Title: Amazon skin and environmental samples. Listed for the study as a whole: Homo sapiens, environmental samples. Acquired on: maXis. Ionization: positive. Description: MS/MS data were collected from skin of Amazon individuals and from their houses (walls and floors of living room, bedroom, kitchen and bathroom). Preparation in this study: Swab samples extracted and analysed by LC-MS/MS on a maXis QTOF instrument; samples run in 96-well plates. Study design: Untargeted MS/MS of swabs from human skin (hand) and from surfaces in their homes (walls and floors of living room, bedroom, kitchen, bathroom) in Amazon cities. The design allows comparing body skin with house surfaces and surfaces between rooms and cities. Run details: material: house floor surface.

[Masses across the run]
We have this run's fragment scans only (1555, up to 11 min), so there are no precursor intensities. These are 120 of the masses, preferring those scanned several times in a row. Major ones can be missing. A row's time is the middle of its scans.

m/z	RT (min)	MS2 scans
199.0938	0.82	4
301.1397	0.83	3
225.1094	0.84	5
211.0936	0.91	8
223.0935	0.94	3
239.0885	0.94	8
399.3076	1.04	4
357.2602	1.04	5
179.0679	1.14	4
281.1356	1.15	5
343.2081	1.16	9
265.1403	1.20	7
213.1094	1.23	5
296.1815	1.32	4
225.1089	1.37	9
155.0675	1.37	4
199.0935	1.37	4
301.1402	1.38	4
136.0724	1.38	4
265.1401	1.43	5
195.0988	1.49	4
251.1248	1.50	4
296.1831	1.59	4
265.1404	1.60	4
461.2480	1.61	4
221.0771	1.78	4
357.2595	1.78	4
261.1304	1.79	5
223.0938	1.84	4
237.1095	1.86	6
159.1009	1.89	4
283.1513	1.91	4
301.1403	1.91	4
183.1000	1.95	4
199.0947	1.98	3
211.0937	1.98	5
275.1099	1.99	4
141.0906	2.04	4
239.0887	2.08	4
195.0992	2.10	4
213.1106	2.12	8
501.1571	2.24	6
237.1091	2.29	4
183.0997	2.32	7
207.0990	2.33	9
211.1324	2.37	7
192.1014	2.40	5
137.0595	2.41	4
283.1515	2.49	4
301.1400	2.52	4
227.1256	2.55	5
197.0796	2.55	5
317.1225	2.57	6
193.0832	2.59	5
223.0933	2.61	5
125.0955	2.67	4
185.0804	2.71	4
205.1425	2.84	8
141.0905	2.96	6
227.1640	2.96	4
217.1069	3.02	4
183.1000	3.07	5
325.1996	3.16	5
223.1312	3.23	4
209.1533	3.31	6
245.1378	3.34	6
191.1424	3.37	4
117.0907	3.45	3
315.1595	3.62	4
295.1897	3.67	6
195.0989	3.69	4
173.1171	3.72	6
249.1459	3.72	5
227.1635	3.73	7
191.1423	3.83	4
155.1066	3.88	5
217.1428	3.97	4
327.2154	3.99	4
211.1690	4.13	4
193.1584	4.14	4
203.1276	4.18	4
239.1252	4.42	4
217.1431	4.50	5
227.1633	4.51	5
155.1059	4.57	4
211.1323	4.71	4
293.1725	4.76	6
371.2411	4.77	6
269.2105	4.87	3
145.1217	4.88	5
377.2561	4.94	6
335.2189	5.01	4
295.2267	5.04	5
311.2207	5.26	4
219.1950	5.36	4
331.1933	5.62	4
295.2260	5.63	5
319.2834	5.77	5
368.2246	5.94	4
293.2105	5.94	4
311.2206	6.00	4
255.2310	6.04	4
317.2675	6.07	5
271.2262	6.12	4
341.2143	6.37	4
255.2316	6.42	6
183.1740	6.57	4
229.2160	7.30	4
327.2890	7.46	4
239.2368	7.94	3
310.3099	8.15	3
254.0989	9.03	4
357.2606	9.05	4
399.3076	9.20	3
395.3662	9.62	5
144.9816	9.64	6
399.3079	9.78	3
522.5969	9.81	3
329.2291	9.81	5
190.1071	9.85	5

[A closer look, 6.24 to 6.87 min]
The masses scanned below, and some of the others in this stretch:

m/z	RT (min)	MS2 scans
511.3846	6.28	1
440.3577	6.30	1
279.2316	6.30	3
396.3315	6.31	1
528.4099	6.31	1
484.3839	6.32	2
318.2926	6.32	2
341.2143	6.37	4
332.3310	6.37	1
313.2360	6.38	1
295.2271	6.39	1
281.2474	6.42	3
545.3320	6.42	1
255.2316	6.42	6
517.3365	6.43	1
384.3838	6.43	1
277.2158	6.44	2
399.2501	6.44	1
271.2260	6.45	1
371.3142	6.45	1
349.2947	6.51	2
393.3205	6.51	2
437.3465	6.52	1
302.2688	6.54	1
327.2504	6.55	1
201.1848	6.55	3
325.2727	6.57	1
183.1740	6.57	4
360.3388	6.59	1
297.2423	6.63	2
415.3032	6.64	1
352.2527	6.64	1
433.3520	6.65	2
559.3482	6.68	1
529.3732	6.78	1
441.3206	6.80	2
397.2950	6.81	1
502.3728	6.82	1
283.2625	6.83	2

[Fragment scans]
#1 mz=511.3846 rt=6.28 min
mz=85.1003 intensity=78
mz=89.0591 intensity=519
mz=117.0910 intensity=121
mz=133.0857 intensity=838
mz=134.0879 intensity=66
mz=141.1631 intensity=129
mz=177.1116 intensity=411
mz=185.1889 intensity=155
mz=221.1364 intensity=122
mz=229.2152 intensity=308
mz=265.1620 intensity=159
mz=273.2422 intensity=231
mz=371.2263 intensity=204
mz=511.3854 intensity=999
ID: C26H55O9+; most likely C26H54O9 as [M+H]+. No structure assigned. Likely class: Organooxygen compounds.
Peak formulas, by exact mass: 85.1003 C6H13+; 89.0591 C4H9O2+; 117.0910 C6H13O2+; 133.0857 C6H13O3+; 141.1631 C10H21+; 177.1116 C8H17O4+; 185.1889 C12H25O+; 229.2152 C14H29O2+; 273.2422 C16H33O3+; 371.2263 C16H35O9+; 511.3854 precursor
Possible structures for C26H54O9 [M+H]+ (probability): 0.27 CCCCCCCCCCOCCOCCOCCOCCOCCOCCOCCOCCO; 0.73 something else

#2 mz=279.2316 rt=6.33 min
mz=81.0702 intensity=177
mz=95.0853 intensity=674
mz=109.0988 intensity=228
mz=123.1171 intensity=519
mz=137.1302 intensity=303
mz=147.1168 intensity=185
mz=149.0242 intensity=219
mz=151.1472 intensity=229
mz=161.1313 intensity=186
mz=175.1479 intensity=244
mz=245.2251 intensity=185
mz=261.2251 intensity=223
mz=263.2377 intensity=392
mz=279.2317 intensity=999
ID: Ion formula C18H31O2+; adduct and structure open.
Peak formulas, by exact mass: 81.0702 C6H9+; 95.0853 C7H11+; 123.1171 C9H15+; 147.1168 C11H15+; 151.1472 C11H19+; 175.1479 C13H19+; 279.2317 precursor

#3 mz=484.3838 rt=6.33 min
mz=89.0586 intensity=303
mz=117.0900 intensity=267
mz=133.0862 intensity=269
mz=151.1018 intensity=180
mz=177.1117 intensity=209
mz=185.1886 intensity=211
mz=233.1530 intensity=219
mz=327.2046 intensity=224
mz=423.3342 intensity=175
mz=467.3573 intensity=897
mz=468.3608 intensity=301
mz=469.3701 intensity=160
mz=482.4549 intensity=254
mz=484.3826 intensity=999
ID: C24H54NO8+; most likely C24H50O8 as [M+NH4]+. No structure assigned.

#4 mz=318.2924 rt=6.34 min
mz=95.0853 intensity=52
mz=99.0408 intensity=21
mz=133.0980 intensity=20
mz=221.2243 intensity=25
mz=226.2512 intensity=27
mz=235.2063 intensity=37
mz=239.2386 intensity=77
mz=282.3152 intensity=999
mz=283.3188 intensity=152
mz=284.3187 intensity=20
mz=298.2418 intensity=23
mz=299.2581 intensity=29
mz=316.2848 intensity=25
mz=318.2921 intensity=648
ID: C19H41ClN+; most likely C19H40ClN as [M+H]+. No structure assigned. Likely class: Organonitrogen compounds.
Peak formulas, by exact mass: 282.3152 C19H40N+; 318.2921 precursor

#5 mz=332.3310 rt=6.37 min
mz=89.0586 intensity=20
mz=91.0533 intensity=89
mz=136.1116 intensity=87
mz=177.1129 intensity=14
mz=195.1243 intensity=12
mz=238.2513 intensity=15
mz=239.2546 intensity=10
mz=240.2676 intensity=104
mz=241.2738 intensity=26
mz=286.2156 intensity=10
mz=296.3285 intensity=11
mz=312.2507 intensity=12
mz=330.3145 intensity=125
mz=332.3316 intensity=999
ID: Ion formula C23H42N+; adduct and structure open. Likely class: Benzene and substituted derivatives.
Peak formulas, by exact mass: 91.0533 C7H7+; 136.1116 C9H14N+; 240.2676 C16H34N+; 332.3316 precursor

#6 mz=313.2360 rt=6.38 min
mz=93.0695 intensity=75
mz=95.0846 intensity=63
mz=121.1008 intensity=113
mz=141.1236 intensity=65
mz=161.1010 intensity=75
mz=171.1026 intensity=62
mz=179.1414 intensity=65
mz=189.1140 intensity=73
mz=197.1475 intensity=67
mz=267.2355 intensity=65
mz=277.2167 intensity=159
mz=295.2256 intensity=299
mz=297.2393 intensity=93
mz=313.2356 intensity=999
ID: Tentative composition C18H33O4+.

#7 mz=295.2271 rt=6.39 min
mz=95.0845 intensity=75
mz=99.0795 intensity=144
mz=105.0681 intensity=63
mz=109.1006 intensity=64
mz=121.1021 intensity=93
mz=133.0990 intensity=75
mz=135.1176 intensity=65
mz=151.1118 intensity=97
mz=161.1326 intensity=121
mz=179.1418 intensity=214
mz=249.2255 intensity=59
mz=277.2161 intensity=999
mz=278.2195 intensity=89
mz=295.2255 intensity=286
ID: Ion formula C18H31O3+; adduct and structure open.
Peak formulas, by exact mass: 95.0845 C7H11+; 99.0795 C6H11O+; 109.1006 C8H13+; 121.1021 C9H13+; 135.1176 C10H15+; 151.1118 C10H15O+; 161.1326 C12H17+; 277.2161 C18H29O2+; 295.2255 precursor

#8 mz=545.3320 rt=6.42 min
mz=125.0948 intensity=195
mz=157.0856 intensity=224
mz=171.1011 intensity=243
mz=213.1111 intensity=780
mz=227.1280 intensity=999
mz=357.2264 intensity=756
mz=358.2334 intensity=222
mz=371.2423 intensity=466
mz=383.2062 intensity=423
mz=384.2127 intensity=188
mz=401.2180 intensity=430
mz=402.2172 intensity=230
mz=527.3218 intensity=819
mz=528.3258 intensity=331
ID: Tentative composition C28H49O10+.
Peak formulas, by exact mass: 157.0856 C8H13O3+; 171.1011 C9H15O3+; 213.1111 C11H17O4+; 227.1280 C12H19O4+; 357.2264 C19H33O6+; 371.2423 C20H35O6+; 383.2062 C20H31O7+; 384.2127 C20H32O7+•; 401.2180 C20H33O8+; 527.3218 C28H47O9+

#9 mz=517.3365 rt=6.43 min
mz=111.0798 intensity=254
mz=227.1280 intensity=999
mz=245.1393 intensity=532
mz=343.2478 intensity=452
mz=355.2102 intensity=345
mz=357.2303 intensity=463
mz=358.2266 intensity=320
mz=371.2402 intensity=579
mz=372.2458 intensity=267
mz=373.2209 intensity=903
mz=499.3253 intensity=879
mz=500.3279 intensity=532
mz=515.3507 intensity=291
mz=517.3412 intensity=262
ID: Losses from the precursor: H2O to 499.3253. Formula candidates: C26H46N4NaO5+ 0.09. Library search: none.

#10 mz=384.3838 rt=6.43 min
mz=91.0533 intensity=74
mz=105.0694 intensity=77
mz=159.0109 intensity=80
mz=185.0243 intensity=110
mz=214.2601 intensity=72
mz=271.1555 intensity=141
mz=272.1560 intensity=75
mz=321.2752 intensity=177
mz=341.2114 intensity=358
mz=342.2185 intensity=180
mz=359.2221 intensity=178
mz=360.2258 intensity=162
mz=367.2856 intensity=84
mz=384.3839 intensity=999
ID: Tentative composition C24H50NO2+. Much of the strong signal is not assigned to this ion.

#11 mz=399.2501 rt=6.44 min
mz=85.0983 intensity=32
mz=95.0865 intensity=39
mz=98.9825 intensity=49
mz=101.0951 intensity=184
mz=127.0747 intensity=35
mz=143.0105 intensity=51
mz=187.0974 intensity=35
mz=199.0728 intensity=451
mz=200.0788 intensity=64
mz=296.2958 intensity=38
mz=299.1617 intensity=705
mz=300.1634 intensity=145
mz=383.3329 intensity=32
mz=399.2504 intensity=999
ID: [M+H]+ of C18H39O7P, probably Tri(butoxyethyl)phosphate, CCCCOCCOP(=O)(OCCOCCCC)OCCOCCCC. Likely class: Organic phosphoric acids and derivatives.
Peak formulas, by exact mass: 95.0865 C7H11+; 101.0951 C6H13O+ (piece *CCOCCCC); 127.0747 C7H11O2+; 143.0105 C2H8O5P+; 187.0974 C9H15O4+; 199.0728 C6H16O5P+; 299.1617 C12H28O6P+ (piece *OP(=O)(OCCOCCCC)OCCOCCCC); 399.2504 precursor
Possible structures for C18H39O7P [M+H]+ (probability): 0.86 Tri(butoxyethyl)phosphate, CCCCOCCOP(=O)(OCCOCCCC)OCCOCCCC; 0.03 tris[2-(2-methylpropoxy)ethyl] phosphate, CC(C)COCCOP(=O)(OCCOCC(C)C)OCCOCC(C)C; 0.11 something else

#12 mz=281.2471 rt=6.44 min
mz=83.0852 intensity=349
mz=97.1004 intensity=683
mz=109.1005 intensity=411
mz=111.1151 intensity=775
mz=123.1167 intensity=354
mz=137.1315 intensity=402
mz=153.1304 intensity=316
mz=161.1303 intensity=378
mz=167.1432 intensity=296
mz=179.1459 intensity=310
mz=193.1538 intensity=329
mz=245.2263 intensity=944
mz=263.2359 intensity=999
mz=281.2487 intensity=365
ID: Ion formula C18H33O2+; adduct and structure open.
Peak formulas, by exact mass: 83.0852 C6H11+; 97.1004 C7H13+; 109.1005 C8H13+; 123.1167 C9H15+; 137.1315 C10H17+; 167.1432 C11H19O+; 245.2263 C18H29+; 263.2359 C18H31O+; 281.2487 precursor

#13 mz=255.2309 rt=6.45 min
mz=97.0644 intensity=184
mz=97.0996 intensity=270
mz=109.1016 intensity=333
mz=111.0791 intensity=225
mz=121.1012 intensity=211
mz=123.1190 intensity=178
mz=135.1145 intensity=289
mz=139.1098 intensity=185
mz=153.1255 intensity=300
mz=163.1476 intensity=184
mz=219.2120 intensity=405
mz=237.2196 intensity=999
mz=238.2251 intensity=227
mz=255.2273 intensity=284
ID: Ion formula C16H31O2+; adduct and structure open. This scan alone may not settle the call.

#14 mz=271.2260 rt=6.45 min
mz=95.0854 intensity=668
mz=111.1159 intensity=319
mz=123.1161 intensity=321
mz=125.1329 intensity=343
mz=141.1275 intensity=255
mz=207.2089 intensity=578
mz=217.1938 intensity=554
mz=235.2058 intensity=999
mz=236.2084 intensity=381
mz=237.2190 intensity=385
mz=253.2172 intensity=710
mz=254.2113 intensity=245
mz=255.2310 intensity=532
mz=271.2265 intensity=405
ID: Tentative composition C16H31O3+.

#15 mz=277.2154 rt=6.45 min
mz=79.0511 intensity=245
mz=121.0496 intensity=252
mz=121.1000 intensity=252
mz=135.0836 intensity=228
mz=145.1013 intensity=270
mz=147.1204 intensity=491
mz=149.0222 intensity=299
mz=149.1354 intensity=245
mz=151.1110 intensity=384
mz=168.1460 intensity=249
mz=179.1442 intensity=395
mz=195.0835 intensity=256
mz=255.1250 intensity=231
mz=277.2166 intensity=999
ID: Ion formula C18H29O2+; adduct and structure open. This scan alone may not settle the call. Much of the strong signal is not assigned to this ion.

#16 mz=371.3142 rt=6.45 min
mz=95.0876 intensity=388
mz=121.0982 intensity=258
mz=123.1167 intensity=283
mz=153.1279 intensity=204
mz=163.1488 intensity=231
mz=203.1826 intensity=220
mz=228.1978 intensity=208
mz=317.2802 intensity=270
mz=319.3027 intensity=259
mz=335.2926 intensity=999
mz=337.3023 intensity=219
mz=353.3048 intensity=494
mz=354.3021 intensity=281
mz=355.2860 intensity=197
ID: Losses from the precursor: H2O to 353.3048, 2 H2O to 335.2926. Small ions: 163.1488 C12H19+, 153.1279 C10H17O+, 123.1167 C9H15+. Formula: undetermined. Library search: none.

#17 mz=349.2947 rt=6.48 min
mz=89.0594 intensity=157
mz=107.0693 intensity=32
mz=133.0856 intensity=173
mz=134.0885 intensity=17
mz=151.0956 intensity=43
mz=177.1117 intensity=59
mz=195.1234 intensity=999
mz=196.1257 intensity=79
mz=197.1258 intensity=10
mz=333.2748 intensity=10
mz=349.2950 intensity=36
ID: C19H41O5+; most likely C19H40O5 as [M+H]+. No structure assigned. Likely class: Organooxygen compounds.
Peak formulas, by exact mass: 151.0956 C6H15O4+; 195.1234 C8H19O5+; 349.2950 precursor
Possible structures for C19H40O5 [M+H]+ (probability): 0.07 2-[2-[2-(2-undecoxyethoxy)ethoxy]ethoxy]ethanol, CCCCCCCCCCCOCCOCCOCCOCCO; 0.06 2-[2-[2-(2-undecan-2-yloxyethoxy)ethoxy]ethoxy]ethanol, CCCCCCCCCC(C)OCCOCCOCCOCCO; 0.87 something else

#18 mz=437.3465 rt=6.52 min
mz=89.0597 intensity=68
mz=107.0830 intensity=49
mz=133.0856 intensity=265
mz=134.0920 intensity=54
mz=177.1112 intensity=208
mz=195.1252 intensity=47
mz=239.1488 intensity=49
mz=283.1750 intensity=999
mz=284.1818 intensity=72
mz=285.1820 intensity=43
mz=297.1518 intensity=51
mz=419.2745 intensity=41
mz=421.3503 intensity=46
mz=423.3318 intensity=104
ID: C23H49O7+; most likely C23H48O7 as [M+H]+. No structure assigned. Likely class: Organooxygen compounds.
Peak formulas, by exact mass: 89.0597 C4H9O2+; 133.0856 C6H13O3+; 177.1112 C8H17O4+; 239.1488 C10H23O6+; 283.1750 C12H27O7+; 423.3318 C22H47O7+
Possible structures for C23H48O7 [M+H]+ (probability): 0.08 CCCCCCCCCC(C)OCCOCCOCCOCCOCCOCCO (in silico); 0.06 CCCCCCC(CCCC)OCCOCCOCCOCCOCCOCCO; 0.86 something else

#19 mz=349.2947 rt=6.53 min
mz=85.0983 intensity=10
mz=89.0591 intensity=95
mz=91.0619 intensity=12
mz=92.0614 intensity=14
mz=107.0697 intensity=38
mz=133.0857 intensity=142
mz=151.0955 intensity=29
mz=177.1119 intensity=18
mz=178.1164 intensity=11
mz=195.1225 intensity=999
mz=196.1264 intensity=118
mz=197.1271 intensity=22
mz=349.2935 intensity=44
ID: C19H41O5+; most likely C19H40O5 as [M+H]+. No structure assigned. Likely class: Organooxygen compounds.
Peak formulas, by exact mass: 195.1225 C8H19O5+; 349.2935 precursor
Possible structures for C19H40O5 [M+H]+ (probability): 0.07 2-[2-[2-(2-undecoxyethoxy)ethoxy]ethoxy]ethanol, CCCCCCCCCCCOCCOCCOCCOCCO; 0.06 2-[2-[2-(2-undecan-2-yloxyethoxy)ethoxy]ethoxy]ethanol, CCCCCCCCCC(C)OCCOCCOCCOCCO; 0.87 something else

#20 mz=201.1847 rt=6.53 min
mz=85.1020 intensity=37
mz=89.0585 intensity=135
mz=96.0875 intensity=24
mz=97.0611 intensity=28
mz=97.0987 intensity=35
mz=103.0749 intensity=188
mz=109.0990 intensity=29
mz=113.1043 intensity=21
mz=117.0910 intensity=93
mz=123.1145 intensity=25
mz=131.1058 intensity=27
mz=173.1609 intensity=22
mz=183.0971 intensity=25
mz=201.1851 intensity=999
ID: Ion formula C12H25O2+; adduct and structure open.

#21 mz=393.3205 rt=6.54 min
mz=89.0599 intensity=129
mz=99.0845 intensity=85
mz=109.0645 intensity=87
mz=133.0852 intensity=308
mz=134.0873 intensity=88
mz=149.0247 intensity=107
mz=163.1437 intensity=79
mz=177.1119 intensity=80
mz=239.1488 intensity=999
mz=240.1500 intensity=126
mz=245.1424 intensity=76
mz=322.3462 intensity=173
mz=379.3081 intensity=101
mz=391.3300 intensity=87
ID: C21H45O6+; most likely C21H44O6 as [M+H]+. No structure assigned. Likely class: Organooxygen compounds. This scan alone may not settle the call.
Peak formulas, by exact mass: 109.0645 C7H9O+; 239.1488 C10H23O6+
Possible structures for C21H44O6 [M+H]+ (probability): 0.16 2-[2-[2-[2-(2-undecoxyethoxy)ethoxy]ethoxy]ethoxy]ethanol, CCCCCCCCCCCOCCOCCOCCOCCOCCO; 0.11 CCCCCCCCCC(C)OCCOCCOCCOCCOCCO; 0.73 something else

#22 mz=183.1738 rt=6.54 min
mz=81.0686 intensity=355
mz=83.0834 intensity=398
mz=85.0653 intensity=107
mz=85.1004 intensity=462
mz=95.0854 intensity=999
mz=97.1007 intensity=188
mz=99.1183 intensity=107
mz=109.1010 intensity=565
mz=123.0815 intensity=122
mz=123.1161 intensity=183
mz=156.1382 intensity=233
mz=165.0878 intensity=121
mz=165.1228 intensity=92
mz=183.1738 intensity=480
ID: C12H23O+; most likely C12H22O as [M+H]+. No structure assigned.
Peak formulas, by exact mass: 85.0653 C5H9O+; 85.1004 C6H13+; 95.0854 C7H11+; 97.1007 C7H13+; 109.1010 C8H13+; 123.1161 C9H15+; 183.1738 precursor
Possible structures for C12H22O [M+H]+ (probability): 0.06 Cyclododecanone, O=C1CCCCCCCCCCC1; 0.04 dodec-8-enal, CCCC=CCCCCCCC=O; 0.90 something else

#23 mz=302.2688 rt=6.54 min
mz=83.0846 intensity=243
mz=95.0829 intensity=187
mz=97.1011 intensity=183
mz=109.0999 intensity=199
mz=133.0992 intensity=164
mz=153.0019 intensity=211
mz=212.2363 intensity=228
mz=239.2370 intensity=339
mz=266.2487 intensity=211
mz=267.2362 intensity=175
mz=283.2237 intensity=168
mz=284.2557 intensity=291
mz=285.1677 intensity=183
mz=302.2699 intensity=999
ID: Tentative composition C17H36NO3+.

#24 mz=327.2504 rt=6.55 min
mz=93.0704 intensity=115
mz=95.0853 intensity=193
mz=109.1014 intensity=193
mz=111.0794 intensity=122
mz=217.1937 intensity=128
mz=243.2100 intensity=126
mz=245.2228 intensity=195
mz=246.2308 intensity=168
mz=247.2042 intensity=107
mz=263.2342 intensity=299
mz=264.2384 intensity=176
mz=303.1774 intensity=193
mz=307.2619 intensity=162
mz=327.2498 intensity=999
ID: Tentative composition C17H36NaO4+. This ion alone may not settle the call.

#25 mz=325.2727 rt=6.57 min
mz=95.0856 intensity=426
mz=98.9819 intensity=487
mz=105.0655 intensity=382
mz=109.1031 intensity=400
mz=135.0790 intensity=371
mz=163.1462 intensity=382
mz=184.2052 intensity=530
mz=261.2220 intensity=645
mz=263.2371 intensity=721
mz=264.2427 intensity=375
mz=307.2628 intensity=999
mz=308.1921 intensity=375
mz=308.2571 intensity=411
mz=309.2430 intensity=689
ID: Losses from the precursor: H2O to 307.2628. Small ions: 105.0655 C3H9N2O2+, 95.0856 C7H11+. Formula: undetermined. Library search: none.

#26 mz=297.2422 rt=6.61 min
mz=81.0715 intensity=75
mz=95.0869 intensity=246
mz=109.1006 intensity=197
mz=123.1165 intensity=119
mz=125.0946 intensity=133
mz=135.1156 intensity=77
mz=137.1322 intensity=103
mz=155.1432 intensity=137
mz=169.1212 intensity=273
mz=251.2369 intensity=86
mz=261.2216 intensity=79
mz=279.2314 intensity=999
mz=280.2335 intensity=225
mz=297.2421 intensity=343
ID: Ion formula C18H33O3+; adduct and structure open.
Peak formulas, by exact mass: 109.1006 C8H13+; 123.1165 C9H15+; 137.1322 C10H17+; 155.1432 C10H19O+; 169.1212 C10H17O2+; 251.2369 C17H31O+; 261.2216 C18H29O+; 279.2314 C18H31O2+; 297.2421 precursor

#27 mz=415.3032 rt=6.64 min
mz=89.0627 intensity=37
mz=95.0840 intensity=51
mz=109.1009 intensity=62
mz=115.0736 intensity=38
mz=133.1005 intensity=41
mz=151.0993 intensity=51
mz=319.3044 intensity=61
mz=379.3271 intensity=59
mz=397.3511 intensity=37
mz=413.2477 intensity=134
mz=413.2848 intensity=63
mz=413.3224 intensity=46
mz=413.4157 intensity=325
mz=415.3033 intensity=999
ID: Tentative composition C21H44NaO6+. This ion alone may not settle the call.

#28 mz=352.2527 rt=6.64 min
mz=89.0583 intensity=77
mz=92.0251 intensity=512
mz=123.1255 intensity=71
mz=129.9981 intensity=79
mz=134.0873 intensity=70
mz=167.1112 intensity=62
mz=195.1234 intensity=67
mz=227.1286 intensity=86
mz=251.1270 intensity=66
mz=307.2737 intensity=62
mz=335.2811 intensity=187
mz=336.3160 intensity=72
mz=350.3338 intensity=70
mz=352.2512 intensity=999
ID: Formula: undetermined. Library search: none.

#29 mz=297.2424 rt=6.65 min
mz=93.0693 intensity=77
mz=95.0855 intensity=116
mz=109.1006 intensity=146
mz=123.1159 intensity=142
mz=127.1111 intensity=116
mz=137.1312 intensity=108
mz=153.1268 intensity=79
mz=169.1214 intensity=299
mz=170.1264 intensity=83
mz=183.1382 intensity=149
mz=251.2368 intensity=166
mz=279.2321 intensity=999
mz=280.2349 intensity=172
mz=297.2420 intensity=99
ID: Ion formula C18H33O3+; adduct and structure open.
Peak formulas, by exact mass: 93.0693 C7H9+; 95.0855 C7H11+; 109.1006 C8H13+; 123.1159 C9H15+; 127.1111 C8H15O+; 153.1268 C10H17O+; 169.1214 C10H17O2+; 183.1382 C11H19O2+; 251.2368 C17H31O+; 279.2321 C18H31O2+; 297.2420 precursor

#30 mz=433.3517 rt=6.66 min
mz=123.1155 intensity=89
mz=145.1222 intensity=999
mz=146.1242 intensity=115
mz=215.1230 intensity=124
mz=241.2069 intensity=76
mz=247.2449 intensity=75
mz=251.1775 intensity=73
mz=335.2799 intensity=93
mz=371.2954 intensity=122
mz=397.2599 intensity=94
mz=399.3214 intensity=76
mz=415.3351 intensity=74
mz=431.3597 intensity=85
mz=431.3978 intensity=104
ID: Tentative composition C24H49O6+.
Peak formulas, by exact mass: 145.1222 C8H17O2+; 335.2799 C18H39O5+

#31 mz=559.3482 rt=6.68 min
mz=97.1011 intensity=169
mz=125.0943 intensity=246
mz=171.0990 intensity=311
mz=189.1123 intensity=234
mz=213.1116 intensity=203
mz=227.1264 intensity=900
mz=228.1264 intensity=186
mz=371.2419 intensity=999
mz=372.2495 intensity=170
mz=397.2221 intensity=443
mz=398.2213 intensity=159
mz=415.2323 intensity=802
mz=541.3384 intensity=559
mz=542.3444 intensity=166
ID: Tentative composition C29H51O10+.
Peak formulas, by exact mass: 97.1011 C7H13+; 189.1123 C9H17O4+; 213.1116 C11H17O4+; 227.1264 C12H19O4+; 371.2419 C20H35O6+; 397.2221 C21H33O7+; 415.2323 C21H35O8+; 541.3384 C29H49O9+

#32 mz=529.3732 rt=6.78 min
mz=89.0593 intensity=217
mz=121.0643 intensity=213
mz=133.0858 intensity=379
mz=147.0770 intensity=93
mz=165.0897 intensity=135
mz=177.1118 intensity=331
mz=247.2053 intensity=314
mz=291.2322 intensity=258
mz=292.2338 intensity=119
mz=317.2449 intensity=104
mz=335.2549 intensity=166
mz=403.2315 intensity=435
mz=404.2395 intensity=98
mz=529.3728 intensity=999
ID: C29H53O8+; most likely C29H52O8 as [M+H]+. No structure assigned.
Peak formulas, by exact mass: 121.0643 C8H9O+; 247.2053 C17H27O+; 291.2322 C19H31O2+; 403.2315 C20H35O8+; 529.3728 precursor
Possible structures for C29H52O8 [M+H]+ (probability): 0.09 CCCCCCC(C)(C)c1ccc(OCCOCCOCCOCCOCCOCCOCCO)cc1; 0.08 CCCCCCCCCc1ccc(OCCOCCOCCOCCOCCOCCOCCO)cc1; 0.83 something else

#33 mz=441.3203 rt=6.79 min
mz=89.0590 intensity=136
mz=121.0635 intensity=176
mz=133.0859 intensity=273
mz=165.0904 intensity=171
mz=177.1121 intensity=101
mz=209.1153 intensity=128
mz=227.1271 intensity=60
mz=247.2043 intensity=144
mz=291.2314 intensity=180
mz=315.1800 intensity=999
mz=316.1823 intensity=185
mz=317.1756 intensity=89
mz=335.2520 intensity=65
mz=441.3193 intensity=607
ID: C25H45O6+; most likely C25H44O6 as [M+H]+. No structure assigned. Likely class: Benzene and substituted derivatives.
Peak formulas, by exact mass: 165.0904 C10H13O2+; 227.1271 C12H19O4+; 247.2043 C17H27O+; 291.2314 C19H31O2+; 315.1800 C16H27O6+; 441.3193 precursor
Possible structures for C25H44O6 [M+H]+ (probability): 0.23 CCCCCCC(C)(C)c1ccc(OCCOCCOCCOCCOCCO)cc1; 0.22 CCCCCCCCCc1ccc(OCCOCCOCCOCCOCCO)cc1; 0.55 something else

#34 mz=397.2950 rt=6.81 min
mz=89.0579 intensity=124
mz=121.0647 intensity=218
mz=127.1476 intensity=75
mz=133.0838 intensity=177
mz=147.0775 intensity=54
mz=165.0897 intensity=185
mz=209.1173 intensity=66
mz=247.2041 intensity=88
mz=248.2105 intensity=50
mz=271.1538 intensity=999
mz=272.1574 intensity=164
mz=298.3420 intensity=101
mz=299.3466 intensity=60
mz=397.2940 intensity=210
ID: Tentative composition C23H41O5+. This scan alone may not settle the call.
Peak formulas, by exact mass: 121.0647 C8H9O+; 127.1476 C9H19+; 209.1173 C12H17O3+; 247.2041 C17H27O+; 271.1538 C14H23O5+; 397.2940 precursor
Possible structures for C23H40O5 [M+H]+ (probability): 0.13 nonoxynol 4, CCCCCCCCCc1ccc(OCCOCCOCCOCCO)cc1; 0.03 2-[2-[2-(2-nonoxyethoxy)ethoxy]ethoxy]ethoxybenzene, CCCCCCCCCOCCOCCOCCOCCOc1ccccc1; 0.84 something else

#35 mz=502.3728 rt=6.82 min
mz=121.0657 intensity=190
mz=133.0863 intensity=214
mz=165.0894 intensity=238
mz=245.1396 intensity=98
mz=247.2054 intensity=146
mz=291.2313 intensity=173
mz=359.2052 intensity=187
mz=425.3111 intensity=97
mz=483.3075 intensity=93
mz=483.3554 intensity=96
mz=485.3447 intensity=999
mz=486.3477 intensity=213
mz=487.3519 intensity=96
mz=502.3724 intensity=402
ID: Tentative composition C27H52NO7+. This scan alone may not settle the call.
Peak formulas, by exact mass: 121.0657 C8H9O+; 245.1396 C12H21O5+; 247.2054 C17H27O+; 359.2052 C18H31O7+; 485.3447 C27H49O7+; 502.3724 precursor
Possible structures for C27H48O7 [M+NH4]+ (probability): 0.12 CCCCCCCCCc1ccc(OCCOCCOCCOCCOCCOCCO)cc1; 0.88 something else

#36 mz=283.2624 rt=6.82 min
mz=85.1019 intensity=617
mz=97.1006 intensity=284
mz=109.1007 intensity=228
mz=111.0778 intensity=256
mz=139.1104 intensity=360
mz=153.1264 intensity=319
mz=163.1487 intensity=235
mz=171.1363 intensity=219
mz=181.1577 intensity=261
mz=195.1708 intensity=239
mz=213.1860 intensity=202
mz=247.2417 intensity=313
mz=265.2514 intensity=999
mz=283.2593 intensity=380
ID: Ion formula C18H35O2+; adduct and structure open.

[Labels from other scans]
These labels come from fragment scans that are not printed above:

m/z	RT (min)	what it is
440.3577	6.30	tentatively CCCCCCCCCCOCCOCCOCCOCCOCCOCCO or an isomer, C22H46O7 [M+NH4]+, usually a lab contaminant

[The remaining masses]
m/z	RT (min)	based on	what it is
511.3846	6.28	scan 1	probably C26H54O9 [M+H]+
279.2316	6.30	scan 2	C18H31O2+
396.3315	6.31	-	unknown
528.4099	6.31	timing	probably [M+NH4]+ of the molecule that gives 511.3846 (C26H54O9)
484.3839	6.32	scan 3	probably C24H50O8 [M+NH4]+
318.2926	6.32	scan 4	probably C19H40ClN [M+H]+
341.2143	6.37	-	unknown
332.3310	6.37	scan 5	C23H42N+
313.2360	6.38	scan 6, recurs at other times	tentatively C18H33O4+ (perhaps background, or a peak's tail)
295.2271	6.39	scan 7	C18H31O3+
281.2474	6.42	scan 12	C18H33O2+
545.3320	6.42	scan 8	tentatively C28H49O10+
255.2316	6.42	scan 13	probably C16H31O2+
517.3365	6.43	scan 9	unknown
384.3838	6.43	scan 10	tentatively C24H50NO2+ (the spectrum may be mixed)
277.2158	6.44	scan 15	probably C18H29O2+ (the spectrum may be mixed)
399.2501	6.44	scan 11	likely Tri(butoxyethyl)phosphate, C18H39O7P [M+H]+, usually a lab contaminant
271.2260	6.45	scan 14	tentatively C16H31O3+
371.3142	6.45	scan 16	unknown
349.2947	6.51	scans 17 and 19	probably C19H40O5 [M+H]+
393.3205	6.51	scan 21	probably C21H44O6 [M+H]+
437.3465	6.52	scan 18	probably C23H48O7 [M+H]+
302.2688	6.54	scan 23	tentatively C17H36NO3+
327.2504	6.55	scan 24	tentatively C17H36NaO4+
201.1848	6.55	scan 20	probably C12H25O2+
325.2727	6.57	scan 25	unknown
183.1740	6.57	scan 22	probably C12H22O [M+H]+
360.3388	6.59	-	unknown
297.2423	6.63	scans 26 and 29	C18H33O3+
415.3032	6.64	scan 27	tentatively C21H44NaO6+
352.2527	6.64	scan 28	unknown
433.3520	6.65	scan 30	tentatively C24H49O6+
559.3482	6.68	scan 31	tentatively C29H51O10+
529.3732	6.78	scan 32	probably C29H52O8 [M+H]+
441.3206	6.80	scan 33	probably C25H44O6 [M+H]+
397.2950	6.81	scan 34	tentatively C23H41O5+
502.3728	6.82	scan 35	tentatively C27H52NO7+
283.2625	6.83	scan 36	probably C18H35O2+

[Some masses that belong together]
- At 6.28 min, 2 masses probably come from one molecule, C26H54O9: 511.3846 [M+H]+ and 528.4099 [M+NH4]+.